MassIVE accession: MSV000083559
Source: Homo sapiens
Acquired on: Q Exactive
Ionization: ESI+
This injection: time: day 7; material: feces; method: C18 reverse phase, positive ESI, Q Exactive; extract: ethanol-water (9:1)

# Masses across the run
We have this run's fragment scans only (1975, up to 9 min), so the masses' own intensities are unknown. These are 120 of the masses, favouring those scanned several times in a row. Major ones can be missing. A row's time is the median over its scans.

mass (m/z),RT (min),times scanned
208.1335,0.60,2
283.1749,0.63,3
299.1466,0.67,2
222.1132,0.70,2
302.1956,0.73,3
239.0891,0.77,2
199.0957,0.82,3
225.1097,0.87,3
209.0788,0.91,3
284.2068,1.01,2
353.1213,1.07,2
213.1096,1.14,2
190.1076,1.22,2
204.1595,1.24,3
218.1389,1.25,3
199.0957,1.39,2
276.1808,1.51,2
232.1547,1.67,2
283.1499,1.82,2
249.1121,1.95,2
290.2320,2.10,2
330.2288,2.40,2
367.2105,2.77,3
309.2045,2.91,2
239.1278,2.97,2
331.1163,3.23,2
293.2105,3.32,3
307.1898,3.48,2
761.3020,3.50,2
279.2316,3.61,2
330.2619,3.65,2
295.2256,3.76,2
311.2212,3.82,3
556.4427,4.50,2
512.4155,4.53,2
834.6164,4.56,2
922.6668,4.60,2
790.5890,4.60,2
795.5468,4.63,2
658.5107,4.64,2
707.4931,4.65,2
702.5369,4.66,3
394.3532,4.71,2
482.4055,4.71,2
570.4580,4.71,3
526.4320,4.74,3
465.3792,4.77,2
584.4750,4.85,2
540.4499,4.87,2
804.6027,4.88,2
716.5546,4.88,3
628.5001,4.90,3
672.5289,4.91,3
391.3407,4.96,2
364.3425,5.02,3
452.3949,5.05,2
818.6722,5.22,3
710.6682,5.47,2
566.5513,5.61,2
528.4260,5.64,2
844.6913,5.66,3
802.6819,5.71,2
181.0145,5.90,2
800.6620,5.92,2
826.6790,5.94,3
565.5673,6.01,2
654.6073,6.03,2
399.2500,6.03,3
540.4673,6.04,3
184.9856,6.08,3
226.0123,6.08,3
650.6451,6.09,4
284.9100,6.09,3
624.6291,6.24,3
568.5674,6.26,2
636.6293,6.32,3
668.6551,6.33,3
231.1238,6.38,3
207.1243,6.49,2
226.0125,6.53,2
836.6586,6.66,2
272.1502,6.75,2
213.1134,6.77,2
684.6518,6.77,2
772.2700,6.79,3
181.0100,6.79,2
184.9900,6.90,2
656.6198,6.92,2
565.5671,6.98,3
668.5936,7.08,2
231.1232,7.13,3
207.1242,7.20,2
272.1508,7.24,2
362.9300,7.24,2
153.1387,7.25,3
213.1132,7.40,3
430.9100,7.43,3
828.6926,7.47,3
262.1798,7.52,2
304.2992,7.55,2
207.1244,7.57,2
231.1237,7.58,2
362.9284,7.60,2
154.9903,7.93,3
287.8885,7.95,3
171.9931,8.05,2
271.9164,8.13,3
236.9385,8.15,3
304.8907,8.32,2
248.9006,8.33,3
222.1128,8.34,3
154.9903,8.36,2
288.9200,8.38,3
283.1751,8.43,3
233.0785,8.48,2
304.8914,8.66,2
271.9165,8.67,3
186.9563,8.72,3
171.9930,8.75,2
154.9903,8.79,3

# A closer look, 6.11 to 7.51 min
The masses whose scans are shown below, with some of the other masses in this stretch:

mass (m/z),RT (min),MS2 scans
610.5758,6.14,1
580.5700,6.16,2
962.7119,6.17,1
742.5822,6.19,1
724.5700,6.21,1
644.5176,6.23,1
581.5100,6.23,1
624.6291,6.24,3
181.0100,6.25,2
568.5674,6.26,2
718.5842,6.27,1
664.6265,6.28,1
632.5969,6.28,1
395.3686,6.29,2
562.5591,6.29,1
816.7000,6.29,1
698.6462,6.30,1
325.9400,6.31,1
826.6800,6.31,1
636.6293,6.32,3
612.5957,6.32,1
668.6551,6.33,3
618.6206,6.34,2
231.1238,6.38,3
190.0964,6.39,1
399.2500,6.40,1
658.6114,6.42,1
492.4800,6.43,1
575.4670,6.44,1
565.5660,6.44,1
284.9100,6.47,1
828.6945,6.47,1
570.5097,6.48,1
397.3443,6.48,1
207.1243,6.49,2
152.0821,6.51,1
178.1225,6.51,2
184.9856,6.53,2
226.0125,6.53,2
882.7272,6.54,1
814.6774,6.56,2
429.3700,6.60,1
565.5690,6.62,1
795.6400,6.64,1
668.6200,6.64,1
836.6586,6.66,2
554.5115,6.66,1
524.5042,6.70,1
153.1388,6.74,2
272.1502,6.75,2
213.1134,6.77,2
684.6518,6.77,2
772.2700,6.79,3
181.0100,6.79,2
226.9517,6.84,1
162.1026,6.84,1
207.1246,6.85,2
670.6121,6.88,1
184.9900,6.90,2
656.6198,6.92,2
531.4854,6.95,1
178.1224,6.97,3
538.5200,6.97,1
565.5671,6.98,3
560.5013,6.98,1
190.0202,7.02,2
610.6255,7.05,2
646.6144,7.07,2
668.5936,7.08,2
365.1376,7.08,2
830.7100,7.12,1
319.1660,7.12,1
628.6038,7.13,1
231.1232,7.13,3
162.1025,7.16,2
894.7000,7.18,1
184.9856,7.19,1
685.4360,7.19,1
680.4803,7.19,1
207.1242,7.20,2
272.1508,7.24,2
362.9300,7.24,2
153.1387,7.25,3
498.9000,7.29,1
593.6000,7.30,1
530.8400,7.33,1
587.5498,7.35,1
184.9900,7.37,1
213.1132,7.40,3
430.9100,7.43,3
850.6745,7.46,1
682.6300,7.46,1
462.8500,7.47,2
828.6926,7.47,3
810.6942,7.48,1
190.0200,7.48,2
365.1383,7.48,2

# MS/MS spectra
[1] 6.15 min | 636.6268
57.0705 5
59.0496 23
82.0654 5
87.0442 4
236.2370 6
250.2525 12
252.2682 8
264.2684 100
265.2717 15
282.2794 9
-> The fragments point to ceramide: Cer 18:1;O2/23:0, C41H81NO3, [M+H]+.
Assigned peaks: 57.0705 C4H9+ | 59.0496 C3H7O+ | 82.0654 C5H8N+ | 87.0442 C4H7O2+ | 236.2370 C16H30N+ | 250.2525 C17H32N+ | 252.2682 C17H34N+ | 264.2684 C18H34N+ | 282.2794 C18H36NO+

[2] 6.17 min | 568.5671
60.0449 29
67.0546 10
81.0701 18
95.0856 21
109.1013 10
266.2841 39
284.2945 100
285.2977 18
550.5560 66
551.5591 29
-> Level 3: C36H73NO3 | [M+H]+ | Cer 36:0;O2 or isomer. Only the total of carbons and double bonds is known. Class: ceramide.
Assigned peaks: 95.0856 C7H11+ | 109.1013 C8H13+ | 266.2841 C18H36N+ | 284.2945 C18H38NO+ | 550.5560 C36H72NO2+

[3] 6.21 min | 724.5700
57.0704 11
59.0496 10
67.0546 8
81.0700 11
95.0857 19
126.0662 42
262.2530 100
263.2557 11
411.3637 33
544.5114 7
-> A weak lead: HexCer 36:3;O2, C42H77NO8, [M+H]+.
Assigned peaks: 57.0704 C4H9+ | 59.0496 C3H7O+ | 67.0546 C5H7+ | 81.0700 C6H9+ | 95.0857 C7H11+ | 262.2530 C18H32N+ | 544.5114 C36H66NO2+

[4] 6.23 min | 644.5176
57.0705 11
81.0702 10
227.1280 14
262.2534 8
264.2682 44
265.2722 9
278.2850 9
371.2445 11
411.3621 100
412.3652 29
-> Fragments with one fitting formula: 81.0702 C6H9+, 57.0705 C4H9+.

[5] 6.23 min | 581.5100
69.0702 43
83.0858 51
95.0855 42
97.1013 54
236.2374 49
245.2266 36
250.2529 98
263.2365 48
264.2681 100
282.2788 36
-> Ion formula probably C36H69O5+.
Assigned peaks: 69.0702 C5H9+ | 83.0858 C6H11+ | 95.0855 C7H11+ | 97.1013 C7H13+ | 245.2266 C18H29+ | 263.2365 C18H31O+

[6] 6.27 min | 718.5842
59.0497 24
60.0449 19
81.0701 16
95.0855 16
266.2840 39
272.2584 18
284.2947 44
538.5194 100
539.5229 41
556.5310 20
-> A weak lead: HexCer 34:0;O3, C40H79NO9, [M+H]+.
Assigned peaks: 59.0497 C3H7O+ | 60.0449 C2H6NO+ | 81.0701 C6H9+ | 95.0855 C7H11+ | 266.2840 C18H36N+ | 272.2584 C16H34NO2+ | 284.2947 C18H38NO+ | 538.5194 C34H68NO3+ | 556.5310 C34H70NO4+

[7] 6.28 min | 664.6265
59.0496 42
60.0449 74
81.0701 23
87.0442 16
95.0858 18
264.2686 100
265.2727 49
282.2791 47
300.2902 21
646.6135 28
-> Ion C42H82NO4+, likely [M+H]+ of C42H81NO4; structure open.
Assigned peaks: 59.0496 C3H7O+ | 60.0449 C2H6NO+ | 81.0701 C6H9+ | 87.0442 C4H7O2+ | 95.0858 C7H11+ | 264.2686 C18H34N+ | 282.2791 C18H36NO+ | 300.2902 C18H38NO2+ | 646.6135 C42H80NO3+

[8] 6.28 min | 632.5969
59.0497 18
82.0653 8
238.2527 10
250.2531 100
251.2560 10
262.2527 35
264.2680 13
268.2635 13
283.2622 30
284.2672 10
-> A weak lead: Cer 41:3;O2, C41H77NO3, [M+H]+. This scan alone may not settle the call.
Assigned peaks: 59.0497 C3H7O+ | 82.0653 C5H8N+ | 238.2527 C16H32N+ | 250.2531 C17H32N+ | 262.2527 C18H32N+ | 264.2680 C18H34N+ | 268.2635 C17H34NO+ | 283.2622 C18H35O2+

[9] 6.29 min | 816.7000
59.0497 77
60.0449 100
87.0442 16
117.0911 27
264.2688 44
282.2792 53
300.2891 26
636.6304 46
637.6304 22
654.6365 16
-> Fragments with one fitting formula: 87.0442 C4H7O2+, 60.0449 C2H6NO+, 59.0497 C3H7O+.

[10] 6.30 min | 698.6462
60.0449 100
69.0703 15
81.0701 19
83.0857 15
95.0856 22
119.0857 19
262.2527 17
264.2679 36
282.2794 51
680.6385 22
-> Best formula C46H83NO3 as [M+H]+; not identified further.
Assigned peaks: 60.0449 C2H6NO+ | 69.0703 C5H9+ | 81.0701 C6H9+ | 83.0857 C6H11+ | 95.0856 C7H11+ | 119.0857 C9H11+ | 262.2527 C18H32N+ | 264.2679 C18H34N+ | 282.2794 C18H36NO+ | 680.6385 C46H82NO2+

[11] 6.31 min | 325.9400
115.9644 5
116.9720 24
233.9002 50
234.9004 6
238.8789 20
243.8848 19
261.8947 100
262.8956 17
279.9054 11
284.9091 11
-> Likely inorganic or metal-containing ion.

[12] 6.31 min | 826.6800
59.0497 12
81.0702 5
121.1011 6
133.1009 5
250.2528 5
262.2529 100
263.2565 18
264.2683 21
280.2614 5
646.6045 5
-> Ion C48H92NO9+, likely [M+H]+ of C48H91NO9; structure open. Class: Sphingolipids.
Assigned peaks: 59.0497 C3H7O+ | 81.0702 C6H9+ | 121.1011 C9H13+ | 133.1009 C10H13+ | 250.2528 C17H32N+ | 262.2529 C18H32N+ | 264.2683 C18H34N+

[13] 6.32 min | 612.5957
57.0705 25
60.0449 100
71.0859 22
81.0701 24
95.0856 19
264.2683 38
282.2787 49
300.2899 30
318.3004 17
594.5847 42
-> A weak lead: Cer 38:0;O3, C38H77NO4, [M+H]+.
Assigned peaks: 57.0705 C4H9+ | 60.0449 C2H6NO+ | 71.0859 C5H11+ | 81.0701 C6H9+ | 95.0856 C7H11+ | 264.2683 C18H34N+ | 282.2787 C18H36NO+ | 300.2899 C18H38NO2+ | 318.3004 C18H40NO3+ | 594.5847 C38H76NO3+

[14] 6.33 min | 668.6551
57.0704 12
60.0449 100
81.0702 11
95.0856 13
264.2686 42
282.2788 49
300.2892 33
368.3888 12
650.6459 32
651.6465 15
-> Likely the lipid Cer 42:0;O3 (C42H85NO4, [M+H]+).
Assigned peaks: 57.0704 C4H9+ | 60.0449 C2H6NO+ | 81.0702 C6H9+ | 95.0856 C7H11+ | 264.2686 C18H34N+ | 282.2788 C18H36NO+ | 300.2892 C18H38NO2+ | 368.3888 C24H50NO+ | 650.6459 C42H84NO3+

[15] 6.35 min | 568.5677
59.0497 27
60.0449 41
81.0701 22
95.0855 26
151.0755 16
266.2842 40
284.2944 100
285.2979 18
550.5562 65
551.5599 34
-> Likely the lipid Cer 36:0;O2 (C36H73NO3, [M+H]+).
Assigned peaks: 59.0497 C3H7O+ | 60.0449 C2H6NO+ | 81.0701 C6H9+ | 95.0855 C7H11+ | 266.2842 C18H36N+ | 284.2944 C18H38NO+ | 550.5562 C36H72NO2+

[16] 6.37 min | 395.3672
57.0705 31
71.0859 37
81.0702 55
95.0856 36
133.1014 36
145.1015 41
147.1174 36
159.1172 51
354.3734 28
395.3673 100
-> Ion C29H47+, likely [M+H-2H2O]+ of C29H50O2; structure open. Class: Steroids and steroid derivatives.
Assigned peaks: 57.0705 C4H9+ | 71.0859 C5H11+ | 81.0702 C6H9+ | 95.0856 C7H11+ | 133.1014 C10H13+ | 145.1015 C11H13+ | 147.1174 C11H15+ | 159.1172 C12H15+ | 395.3673 C29H47+ precursor

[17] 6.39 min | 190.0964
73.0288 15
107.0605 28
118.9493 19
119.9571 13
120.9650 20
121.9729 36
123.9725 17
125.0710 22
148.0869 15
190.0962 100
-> Ion C10H12N3O+, likely [M+H]+ of C10H11N3O; structure open.

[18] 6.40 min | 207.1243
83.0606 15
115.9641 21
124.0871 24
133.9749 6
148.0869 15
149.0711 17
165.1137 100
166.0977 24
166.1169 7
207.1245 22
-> Ion formula C10H15N4O+; adduct and structure open.
Assigned peaks: 83.0606 C4H7N2+ | 124.0871 C6H10N3+ | 148.0869 C8H10N3+ | 149.0711 C8H9N2O+ | 165.1137 C8H13N4+ | 166.0977 C8H12N3O+ | 207.1245 C10H15N4O+ precursor

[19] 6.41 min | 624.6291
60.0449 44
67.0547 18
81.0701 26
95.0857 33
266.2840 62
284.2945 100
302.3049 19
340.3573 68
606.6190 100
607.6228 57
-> [M+H]+ of C40H81NO3. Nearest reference: Cer 40:0;O2; the fit is partial. Only the total of carbons and double bonds is known. Compound class: ceramide.
Assigned peaks: 95.0857 C7H11+ | 266.2840 C18H36N+ | 284.2945 C18H38NO+ | 302.3049 C18H40NO2+ | 340.3573 C22H46NO+ | 606.6190 C40H80NO2+

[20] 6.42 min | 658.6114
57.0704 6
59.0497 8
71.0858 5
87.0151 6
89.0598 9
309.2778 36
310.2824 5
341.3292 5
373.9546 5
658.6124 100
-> Lipid Cer 41:1;O2 (C41H81NO3, [M+Na]+); chains and positions are not fixed. This ion alone may not settle the call.
Assigned peaks: 57.0704 C4H9+ | 59.0497 C3H7O+ | 71.0858 C5H11+ | 658.6124 C41H81NNaO3+ precursor

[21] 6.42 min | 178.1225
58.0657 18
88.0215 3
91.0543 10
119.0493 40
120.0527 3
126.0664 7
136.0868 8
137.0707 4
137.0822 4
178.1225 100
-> Ion formula C11H16NO+; adduct and structure open.
Structure candidates for C11H16NO [M]+, most likely first: (2-formylphenyl)methyl-trimethylazanium, C[N+](C)(C)Cc1ccccc1C=O, p=8% | (3-formylphenyl)methyl-trimethylazanium, C[N+](C)(C)Cc1cccc(C=O)c1, p=5% | something else, p=87%
Assigned peaks: 58.0657 C3H8N+ | 91.0543 C7H7+ | 119.0493 C8H7O+ | 178.1225 C11H16NO+ precursor

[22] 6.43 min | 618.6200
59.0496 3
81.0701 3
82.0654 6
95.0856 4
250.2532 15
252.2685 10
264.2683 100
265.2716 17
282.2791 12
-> This mass peaks at the same time as that of scan 1, and the two masses fit one molecule, C41H81NO3, as [M+H]+ there and [M+H-H2O]+ here. Lipid: Cer 18:1;O2/23:0 (C41H81NO3, [M+H-H2O]+). Double-bond positions are not determined.
Assigned peaks: 82.0654 C5H8N+ | 250.2532 C17H32N+ | 252.2685 C17H34N+ | 264.2683 C18H34N+ | 282.2791 C18H36NO+

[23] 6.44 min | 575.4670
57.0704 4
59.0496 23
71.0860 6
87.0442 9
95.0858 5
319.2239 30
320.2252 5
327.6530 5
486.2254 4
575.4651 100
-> Ion C34H64NaO5+, likely [M+Na]+ of C34H64O5; structure open. This ion alone may not settle the call.
Assigned peaks: 57.0704 C4H9+ | 59.0496 C3H7O+ | 71.0860 C5H11+ | 87.0442 C4H7O2+ | 95.0858 C7H11+ | 319.2239 C18H32NaO3+ | 575.4651 C34H64NaO5+ precursor

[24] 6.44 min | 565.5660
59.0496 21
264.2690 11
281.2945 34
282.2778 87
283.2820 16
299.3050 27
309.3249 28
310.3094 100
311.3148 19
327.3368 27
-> [M+H]+ of C36H72N2O2; probably N-[2-(hexadecanoylamino)ethyl]octadecanamide, CCCCCCCCCCCCCCCCCC(=O)NCCNC(=O)CCCCCCCCCCCCCCC or a near isomer. Class: Fatty Acyls.
Assigned peaks: 59.0496 C3H7O+ | 264.2690 C18H34N+ | 281.2945 C18H37N2+ | 282.2778 C18H36NO+ | 299.3050 C18H39N2O+ | 309.3249 C20H41N2+ | 310.3094 C20H40NO+ | 327.3368 C20H43N2O+

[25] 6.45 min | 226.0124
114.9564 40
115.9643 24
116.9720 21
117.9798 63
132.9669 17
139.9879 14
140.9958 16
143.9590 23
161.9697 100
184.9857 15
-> Likely inorganic or metal-containing ion.

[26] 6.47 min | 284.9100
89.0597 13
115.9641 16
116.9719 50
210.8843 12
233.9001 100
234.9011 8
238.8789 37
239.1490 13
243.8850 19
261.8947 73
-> Likely inorganic or metal-containing ion.

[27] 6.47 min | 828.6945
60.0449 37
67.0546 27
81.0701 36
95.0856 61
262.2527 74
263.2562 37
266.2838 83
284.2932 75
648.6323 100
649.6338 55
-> Likely the lipid HexCer 42:1;O3 (C48H93NO9, [M+H]+).
Assigned peaks: 60.0449 C2H6NO+ | 67.0546 C5H7+ | 81.0701 C6H9+ | 95.0856 C7H11+ | 262.2527 C18H32N+ | 266.2838 C18H36N+ | 648.6323 C42H82NO3+

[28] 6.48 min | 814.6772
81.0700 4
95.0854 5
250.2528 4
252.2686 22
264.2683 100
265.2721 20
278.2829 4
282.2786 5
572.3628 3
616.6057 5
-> Lipid HexCer 41:1;O3 (C47H91NO9, [M+H]+); chains and positions are not fixed.
Assigned peaks: 81.0700 C6H9+ | 95.0854 C7H11+ | 252.2686 C17H34N+ | 264.2683 C18H34N+ | 278.2829 C19H36N+ | 282.2786 C18H36NO+ | 616.6057 C41H78NO2+

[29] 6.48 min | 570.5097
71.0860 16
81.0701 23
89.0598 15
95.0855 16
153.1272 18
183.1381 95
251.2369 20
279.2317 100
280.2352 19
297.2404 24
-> Appears at about the same time as scan 23, and together they fit one molecule, C34H64O5, as [M+Na]+ there and [M+NH4]+ here. So this ion is probably C34H68NO5+.
Assigned peaks: 71.0860 C5H11+ | 81.0701 C6H9+ | 95.0855 C7H11+ | 153.1272 C10H17O+ | 183.1381 C11H19O2+ | 251.2369 C17H31O+ | 279.2317 C18H31O2+

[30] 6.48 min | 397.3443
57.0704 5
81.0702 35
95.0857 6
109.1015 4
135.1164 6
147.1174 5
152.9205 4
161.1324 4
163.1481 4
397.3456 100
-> Ion formula probably C28H45O+. This scan alone may not settle the call.
Structure candidates for C28H44O [M+H]+, most likely first: campesta-3,5-dien-7-one, CC(C)C(C)CCC(C)C1CCC2C3C(=O)C=C4C=CCCC4(C)C3CCC12C, p=14% | CC(C)C(C)CCC(C)C1CCC2C3CC=C4C=C(O)C=CC4(C)C3CCC12C, p=6% | CC(C)CCCC(C)C1CCC2C3CC(C=O)=C4C=CCCC4(C)C3CCC12C, p=3% | something else, p=77%
Assigned peaks: 57.0704 C4H9+ | 81.0702 C6H9+ | 95.0857 C7H11+ | 109.1015 C8H13+ | 135.1164 C10H15+ | 147.1174 C11H15+ | 161.1324 C12H17+ | 163.1481 C12H19+ | 397.3456 C28H45O+ precursor

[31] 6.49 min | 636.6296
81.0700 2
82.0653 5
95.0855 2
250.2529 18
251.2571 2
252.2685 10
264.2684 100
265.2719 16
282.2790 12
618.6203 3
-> Level 3: Cer 18:1;O2/23:0 | C41H81NO3 | [M+H]+. Double-bond positions are not determined.
Assigned peaks: 82.0653 C5H8N+ | 250.2529 C17H32N+ | 252.2685 C17H34N+ | 264.2684 C18H34N+ | 282.2790 C18H36NO+

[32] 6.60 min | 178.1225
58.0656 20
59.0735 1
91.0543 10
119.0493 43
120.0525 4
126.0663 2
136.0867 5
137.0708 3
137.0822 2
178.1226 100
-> Ion formula C11H16NO+; adduct and structure open.
Structure candidates for C11H16NO [M]+, most likely first: (2-formylphenyl)methyl-trimethylazanium, C[N+](C)(C)Cc1ccccc1C=O, p=8% | (3-formylphenyl)methyl-trimethylazanium, C[N+](C)(C)Cc1cccc(C=O)c1, p=5% | something else, p=87%
Assigned peaks: 58.0656 C3H8N+ | 91.0543 C7H7+ | 119.0493 C8H7O+ | 178.1226 C11H16NO+ precursor

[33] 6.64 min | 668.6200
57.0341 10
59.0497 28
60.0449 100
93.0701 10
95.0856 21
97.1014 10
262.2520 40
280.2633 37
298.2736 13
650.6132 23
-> Ion formula C41H82NO5+; adduct and structure open. Class: Sphingolipids.
Assigned peaks: 57.0341 C3H5O+ | 59.0497 C3H7O+ | 60.0449 C2H6NO+ | 93.0701 C7H9+ | 95.0856 C7H11+ | 97.1014 C7H13+ | 262.2520 C18H32N+ | 280.2633 C18H34NO+ | 298.2736 C18H36NO2+

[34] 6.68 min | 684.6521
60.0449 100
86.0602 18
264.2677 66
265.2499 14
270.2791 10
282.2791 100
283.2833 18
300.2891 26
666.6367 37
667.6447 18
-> Ion C42H86NO5+, likely [M+H]+ of C42H85NO5; structure open. Class: Sphingolipids.
Assigned peaks: 60.0449 C2H6NO+ | 86.0602 C4H8NO+ | 264.2677 C18H34N+ | 270.2791 C17H36NO+ | 282.2791 C18H36NO+ | 300.2891 C18H38NO2+ | 666.6367 C42H84NO4+

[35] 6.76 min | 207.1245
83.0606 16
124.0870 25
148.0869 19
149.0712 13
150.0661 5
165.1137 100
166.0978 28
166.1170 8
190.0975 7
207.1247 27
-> Ion C10H15N4O+, likely [M+H]+ of C10H14N4O; structure open.
Assigned peaks: 83.0606 C4H7N2+ | 124.0870 C6H10N3+ | 148.0869 C8H10N3+ | 149.0712 C8H9N2O+ | 150.0661 C7H8N3O+ | 165.1137 C8H13N4+ | 166.0978 C8H12N3O+ | 190.0975 C10H12N3O+ | 207.1247 C10H15N4O+ precursor

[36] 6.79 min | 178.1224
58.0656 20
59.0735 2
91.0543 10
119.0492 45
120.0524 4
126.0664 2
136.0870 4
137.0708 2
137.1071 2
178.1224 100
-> Ion formula C11H16NO+; adduct and structure open.
Structure candidates for C11H16NO [M]+, most likely first: (2-formylphenyl)methyl-trimethylazanium, C[N+](C)(C)Cc1ccccc1C=O, p=8% | (3-formylphenyl)methyl-trimethylazanium, C[N+](C)(C)Cc1cccc(C=O)c1, p=5% | something else, p=87%
Assigned peaks: 58.0656 C3H8N+ | 91.0543 C7H7+ | 119.0492 C8H7O+ | 178.1224 C11H16NO+ precursor

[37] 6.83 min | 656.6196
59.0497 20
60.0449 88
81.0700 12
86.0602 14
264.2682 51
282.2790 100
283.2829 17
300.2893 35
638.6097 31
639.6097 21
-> Ion formula C40H82NO5+; adduct and structure open. Class: Sphingolipids.
Assigned peaks: 59.0497 C3H7O+ | 60.0449 C2H6NO+ | 81.0700 C6H9+ | 86.0602 C4H8NO+ | 264.2682 C18H34N+ | 282.2790 C18H36NO+ | 300.2893 C18H38NO2+ | 638.6097 C40H80NO4+

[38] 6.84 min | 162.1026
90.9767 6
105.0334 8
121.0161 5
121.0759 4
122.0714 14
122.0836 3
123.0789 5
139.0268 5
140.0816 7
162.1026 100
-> Ion C9H12N3+, likely [M+H]+ of C9H11N3; structure open.
Assigned peaks: 121.0759 C7H9N2+ | 122.0714 C6H8N3+ | 122.0836 C7H10N2+• | 123.0789 C6H9N3+• | 162.1026 C9H12N3+ precursor

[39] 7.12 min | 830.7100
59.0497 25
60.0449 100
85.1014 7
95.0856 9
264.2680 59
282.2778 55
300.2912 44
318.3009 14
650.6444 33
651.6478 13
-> Ion C48H96NO9+, likely [M+H]+ of C48H95NO9; structure open.
Assigned peaks: 59.0497 C3H7O+ | 60.0449 C2H6NO+ | 85.1014 C6H13+ | 95.0856 C7H11+ | 264.2680 C18H34N+ | 282.2778 C18H36NO+ | 300.2912 C18H38NO2+ | 318.3009 C18H40NO3+ | 650.6444 C42H84NO3+

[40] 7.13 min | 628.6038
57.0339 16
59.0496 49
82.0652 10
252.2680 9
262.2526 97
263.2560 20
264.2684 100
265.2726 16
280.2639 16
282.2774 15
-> Cer 42:3;O2, C42H79NO3, [M+H-H2O]+; ceramide by its class-specific fragments. Sum composition; the individual chains are not resolved.
Assigned peaks: 57.0339 C3H5O+ | 59.0496 C3H7O+ | 82.0652 C5H8N+ | 252.2680 C17H34N+ | 262.2526 C18H32N+ | 264.2684 C18H34N+ | 280.2639 C18H34NO+

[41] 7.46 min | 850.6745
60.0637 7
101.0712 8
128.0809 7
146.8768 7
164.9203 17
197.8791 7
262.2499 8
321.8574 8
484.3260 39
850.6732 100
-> Ion formula probably C48H93NNaO9+. This scan alone may not settle the call.

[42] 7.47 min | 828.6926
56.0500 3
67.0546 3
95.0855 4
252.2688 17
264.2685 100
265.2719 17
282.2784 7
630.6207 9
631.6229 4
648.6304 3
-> Lipid HexCer 42:1;O3 (C48H93NO9, [M+H]+); chains and positions are not fixed.
Assigned peaks: 252.2688 C17H34N+ | 264.2685 C18H34N+ | 282.2784 C18H36NO+ | 630.6207 C42H80NO2+

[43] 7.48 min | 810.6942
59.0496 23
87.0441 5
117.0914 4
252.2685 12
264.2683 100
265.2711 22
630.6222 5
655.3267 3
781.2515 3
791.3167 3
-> Fragments with one fitting formula: 87.0441 C4H7O2+, 59.0496 C3H7O+.

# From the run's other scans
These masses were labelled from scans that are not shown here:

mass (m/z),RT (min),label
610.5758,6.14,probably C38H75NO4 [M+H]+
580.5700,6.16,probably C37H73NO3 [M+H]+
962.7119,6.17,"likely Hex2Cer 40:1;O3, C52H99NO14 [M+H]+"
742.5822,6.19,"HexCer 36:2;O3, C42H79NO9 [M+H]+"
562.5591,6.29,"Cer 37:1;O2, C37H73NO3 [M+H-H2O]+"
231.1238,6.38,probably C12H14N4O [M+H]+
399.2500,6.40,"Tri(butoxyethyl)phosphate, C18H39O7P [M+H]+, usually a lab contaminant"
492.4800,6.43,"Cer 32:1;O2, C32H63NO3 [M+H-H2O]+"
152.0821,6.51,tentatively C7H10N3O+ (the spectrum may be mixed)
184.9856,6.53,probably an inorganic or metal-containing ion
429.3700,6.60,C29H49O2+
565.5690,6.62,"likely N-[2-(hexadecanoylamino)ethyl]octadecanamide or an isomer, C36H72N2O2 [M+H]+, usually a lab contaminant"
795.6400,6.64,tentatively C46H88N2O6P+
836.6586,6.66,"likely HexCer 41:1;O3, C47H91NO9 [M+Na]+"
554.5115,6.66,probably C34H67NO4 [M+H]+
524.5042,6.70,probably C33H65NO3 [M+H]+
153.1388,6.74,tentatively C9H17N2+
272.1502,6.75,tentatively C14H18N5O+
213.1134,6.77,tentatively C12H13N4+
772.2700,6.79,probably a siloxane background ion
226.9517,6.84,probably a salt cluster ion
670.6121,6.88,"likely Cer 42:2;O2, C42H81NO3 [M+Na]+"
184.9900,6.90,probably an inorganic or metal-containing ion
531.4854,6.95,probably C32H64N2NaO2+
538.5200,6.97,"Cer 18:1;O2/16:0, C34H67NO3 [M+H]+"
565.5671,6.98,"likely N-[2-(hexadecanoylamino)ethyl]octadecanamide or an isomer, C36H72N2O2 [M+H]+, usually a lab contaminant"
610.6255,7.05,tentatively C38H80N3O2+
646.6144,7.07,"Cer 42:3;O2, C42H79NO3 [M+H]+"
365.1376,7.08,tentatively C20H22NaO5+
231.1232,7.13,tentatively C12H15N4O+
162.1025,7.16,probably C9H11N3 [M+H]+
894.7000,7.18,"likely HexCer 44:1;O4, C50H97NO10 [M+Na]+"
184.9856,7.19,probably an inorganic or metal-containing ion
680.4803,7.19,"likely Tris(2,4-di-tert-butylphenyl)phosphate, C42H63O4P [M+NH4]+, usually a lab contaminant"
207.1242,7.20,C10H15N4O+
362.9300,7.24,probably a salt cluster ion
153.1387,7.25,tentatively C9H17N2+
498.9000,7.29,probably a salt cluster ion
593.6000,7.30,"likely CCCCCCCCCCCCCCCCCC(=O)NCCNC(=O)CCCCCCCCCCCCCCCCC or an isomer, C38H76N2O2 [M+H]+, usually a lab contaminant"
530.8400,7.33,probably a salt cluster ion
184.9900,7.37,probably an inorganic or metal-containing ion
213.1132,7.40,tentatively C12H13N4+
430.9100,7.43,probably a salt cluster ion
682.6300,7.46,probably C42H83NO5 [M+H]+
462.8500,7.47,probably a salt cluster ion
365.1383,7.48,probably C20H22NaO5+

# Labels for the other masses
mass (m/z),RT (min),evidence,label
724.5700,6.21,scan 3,"tentatively HexCer 36:3;O2, C42H77NO8 [M+H]+"
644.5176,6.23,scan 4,unassigned
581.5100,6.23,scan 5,tentatively C36H69O5+
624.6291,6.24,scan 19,"tentatively Cer 40:0;O2 or an isomer, C40H81NO3 [M+H]+"
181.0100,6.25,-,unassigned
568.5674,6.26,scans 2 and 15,"likely Cer 36:0;O2, C36H73NO3 [M+H]+"
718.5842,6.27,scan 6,"tentatively HexCer 34:0;O3, C40H79NO9 [M+H]+"
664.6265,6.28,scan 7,probably C42H81NO4 [M+H]+
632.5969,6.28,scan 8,"tentatively Cer 41:3;O2, C41H77NO3 [M+H]+"
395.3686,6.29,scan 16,probably C29H50O2 [M+H-2H2O]+
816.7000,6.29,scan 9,unassigned
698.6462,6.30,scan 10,probably C46H83NO3 [M+H]+
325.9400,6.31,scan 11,probably an inorganic or metal-containing ion
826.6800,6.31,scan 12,probably C48H91NO9 [M+H]+
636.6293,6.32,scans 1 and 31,"Cer 18:1;O2/23:0, C41H81NO3 [M+H]+"
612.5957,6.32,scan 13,"tentatively Cer 38:0;O3, C38H77NO4 [M+H]+"
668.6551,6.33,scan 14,"likely Cer 42:0;O3, C42H85NO4 [M+H]+"
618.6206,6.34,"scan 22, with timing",probably [M+H-H2O]+ of the molecule that gives 636.6293 (Cer 18:1;O2/23:0)
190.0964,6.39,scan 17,probably C10H11N3O [M+H]+
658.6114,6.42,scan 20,"likely Cer 41:1;O2, C41H81NO3 [M+Na]+"
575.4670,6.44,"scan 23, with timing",probably [M+Na]+ of the molecule that gives 570.5097 (C34H64O5)
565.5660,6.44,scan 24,"likely N-[2-(hexadecanoylamino)ethyl]octadecanamide or an isomer, C36H72N2O2 [M+H]+, usually a lab contaminant"
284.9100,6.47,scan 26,probably an inorganic or metal-containing ion
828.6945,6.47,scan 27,"likely HexCer 42:1;O3, C48H93NO9 [M+H]+"
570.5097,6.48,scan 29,probably C34H64O5 [M+NH4]+
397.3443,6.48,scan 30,tentatively C28H45O+
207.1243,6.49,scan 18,C10H15N4O+
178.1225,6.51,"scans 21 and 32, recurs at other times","C11H16NO+ (perhaps background, or a peak's tail)"
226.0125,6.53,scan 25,probably an inorganic or metal-containing ion
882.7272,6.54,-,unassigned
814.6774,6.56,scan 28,"HexCer 41:1;O3, C47H91NO9 [M+H]+"
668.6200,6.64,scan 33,C41H82NO5+
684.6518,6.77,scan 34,probably C42H85NO5 [M+H]+
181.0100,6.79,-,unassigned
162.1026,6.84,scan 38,probably C9H11N3 [M+H]+
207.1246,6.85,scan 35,probably C10H14N4O [M+H]+
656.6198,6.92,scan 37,C40H82NO5+
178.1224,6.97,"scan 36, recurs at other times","C11H16NO+ (perhaps background, or a peak's tail)"
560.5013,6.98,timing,probably [M+Na]+ of the molecule that gives 538.5200 (Cer 18:1;O2/16:0)
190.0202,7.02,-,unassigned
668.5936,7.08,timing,probably [M+Na]+ of the molecule that gives 646.6144 (Cer 42:3;O2)
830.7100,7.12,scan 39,probably C48H95NO9 [M+H]+
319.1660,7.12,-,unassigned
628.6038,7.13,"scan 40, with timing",probably [M+H-H2O]+ of the molecule that gives 646.6144 (Cer 42:3;O2)
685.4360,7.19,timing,"probably [M+Na]+ of the molecule that gives 680.4803 (likely Tris(2,4-di-tert-butylphenyl)phosphate), usually a lab contaminant"
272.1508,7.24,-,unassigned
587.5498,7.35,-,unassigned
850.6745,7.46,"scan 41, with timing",probably [M+Na]+ of the molecule that gives 828.6926 (HexCer 42:1;O3)
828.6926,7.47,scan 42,"HexCer 42:1;O3, C48H93NO9 [M+H]+"
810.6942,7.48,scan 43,unassigned
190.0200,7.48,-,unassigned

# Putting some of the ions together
- At 6.32 min, 2 masses probably come from one molecule, Cer 18:1;O2/23:0 (C41H81NO3): 636.6293 [M+H]+ and 618.6206 [M+H-H2O]+.
- At 6.48 min, 2 masses probably come from one molecule, C34H64O5: 570.5097 [M+NH4]+ and 575.4670 [M+Na]+.
- At 6.97 min, 2 masses probably come from one molecule, Cer 18:1;O2/16:0 (C34H67NO3): 538.5200 [M+H]+ and 560.5013 [M+Na]+.
- At 7.07 min, 3 masses probably come from one molecule, Cer 42:3;O2 (C42H79NO3): 646.6144 [M+H]+, 668.5936 [M+Na]+ and 628.6038 [M+H-H2O]+.
- At 7.19 min, 2 masses probably come from one molecule, likely Tris(2,4-di-tert-butylphenyl)phosphate (C42H63O4P), usually a lab contaminant: 680.4803 [M+NH4]+ and 685.4360 [M+Na]+.
- At 7.47 min, 2 masses probably come from one molecule, HexCer 42:1;O3 (C48H93NO9): 828.6926 [M+H]+ and 850.6745 [M+Na]+.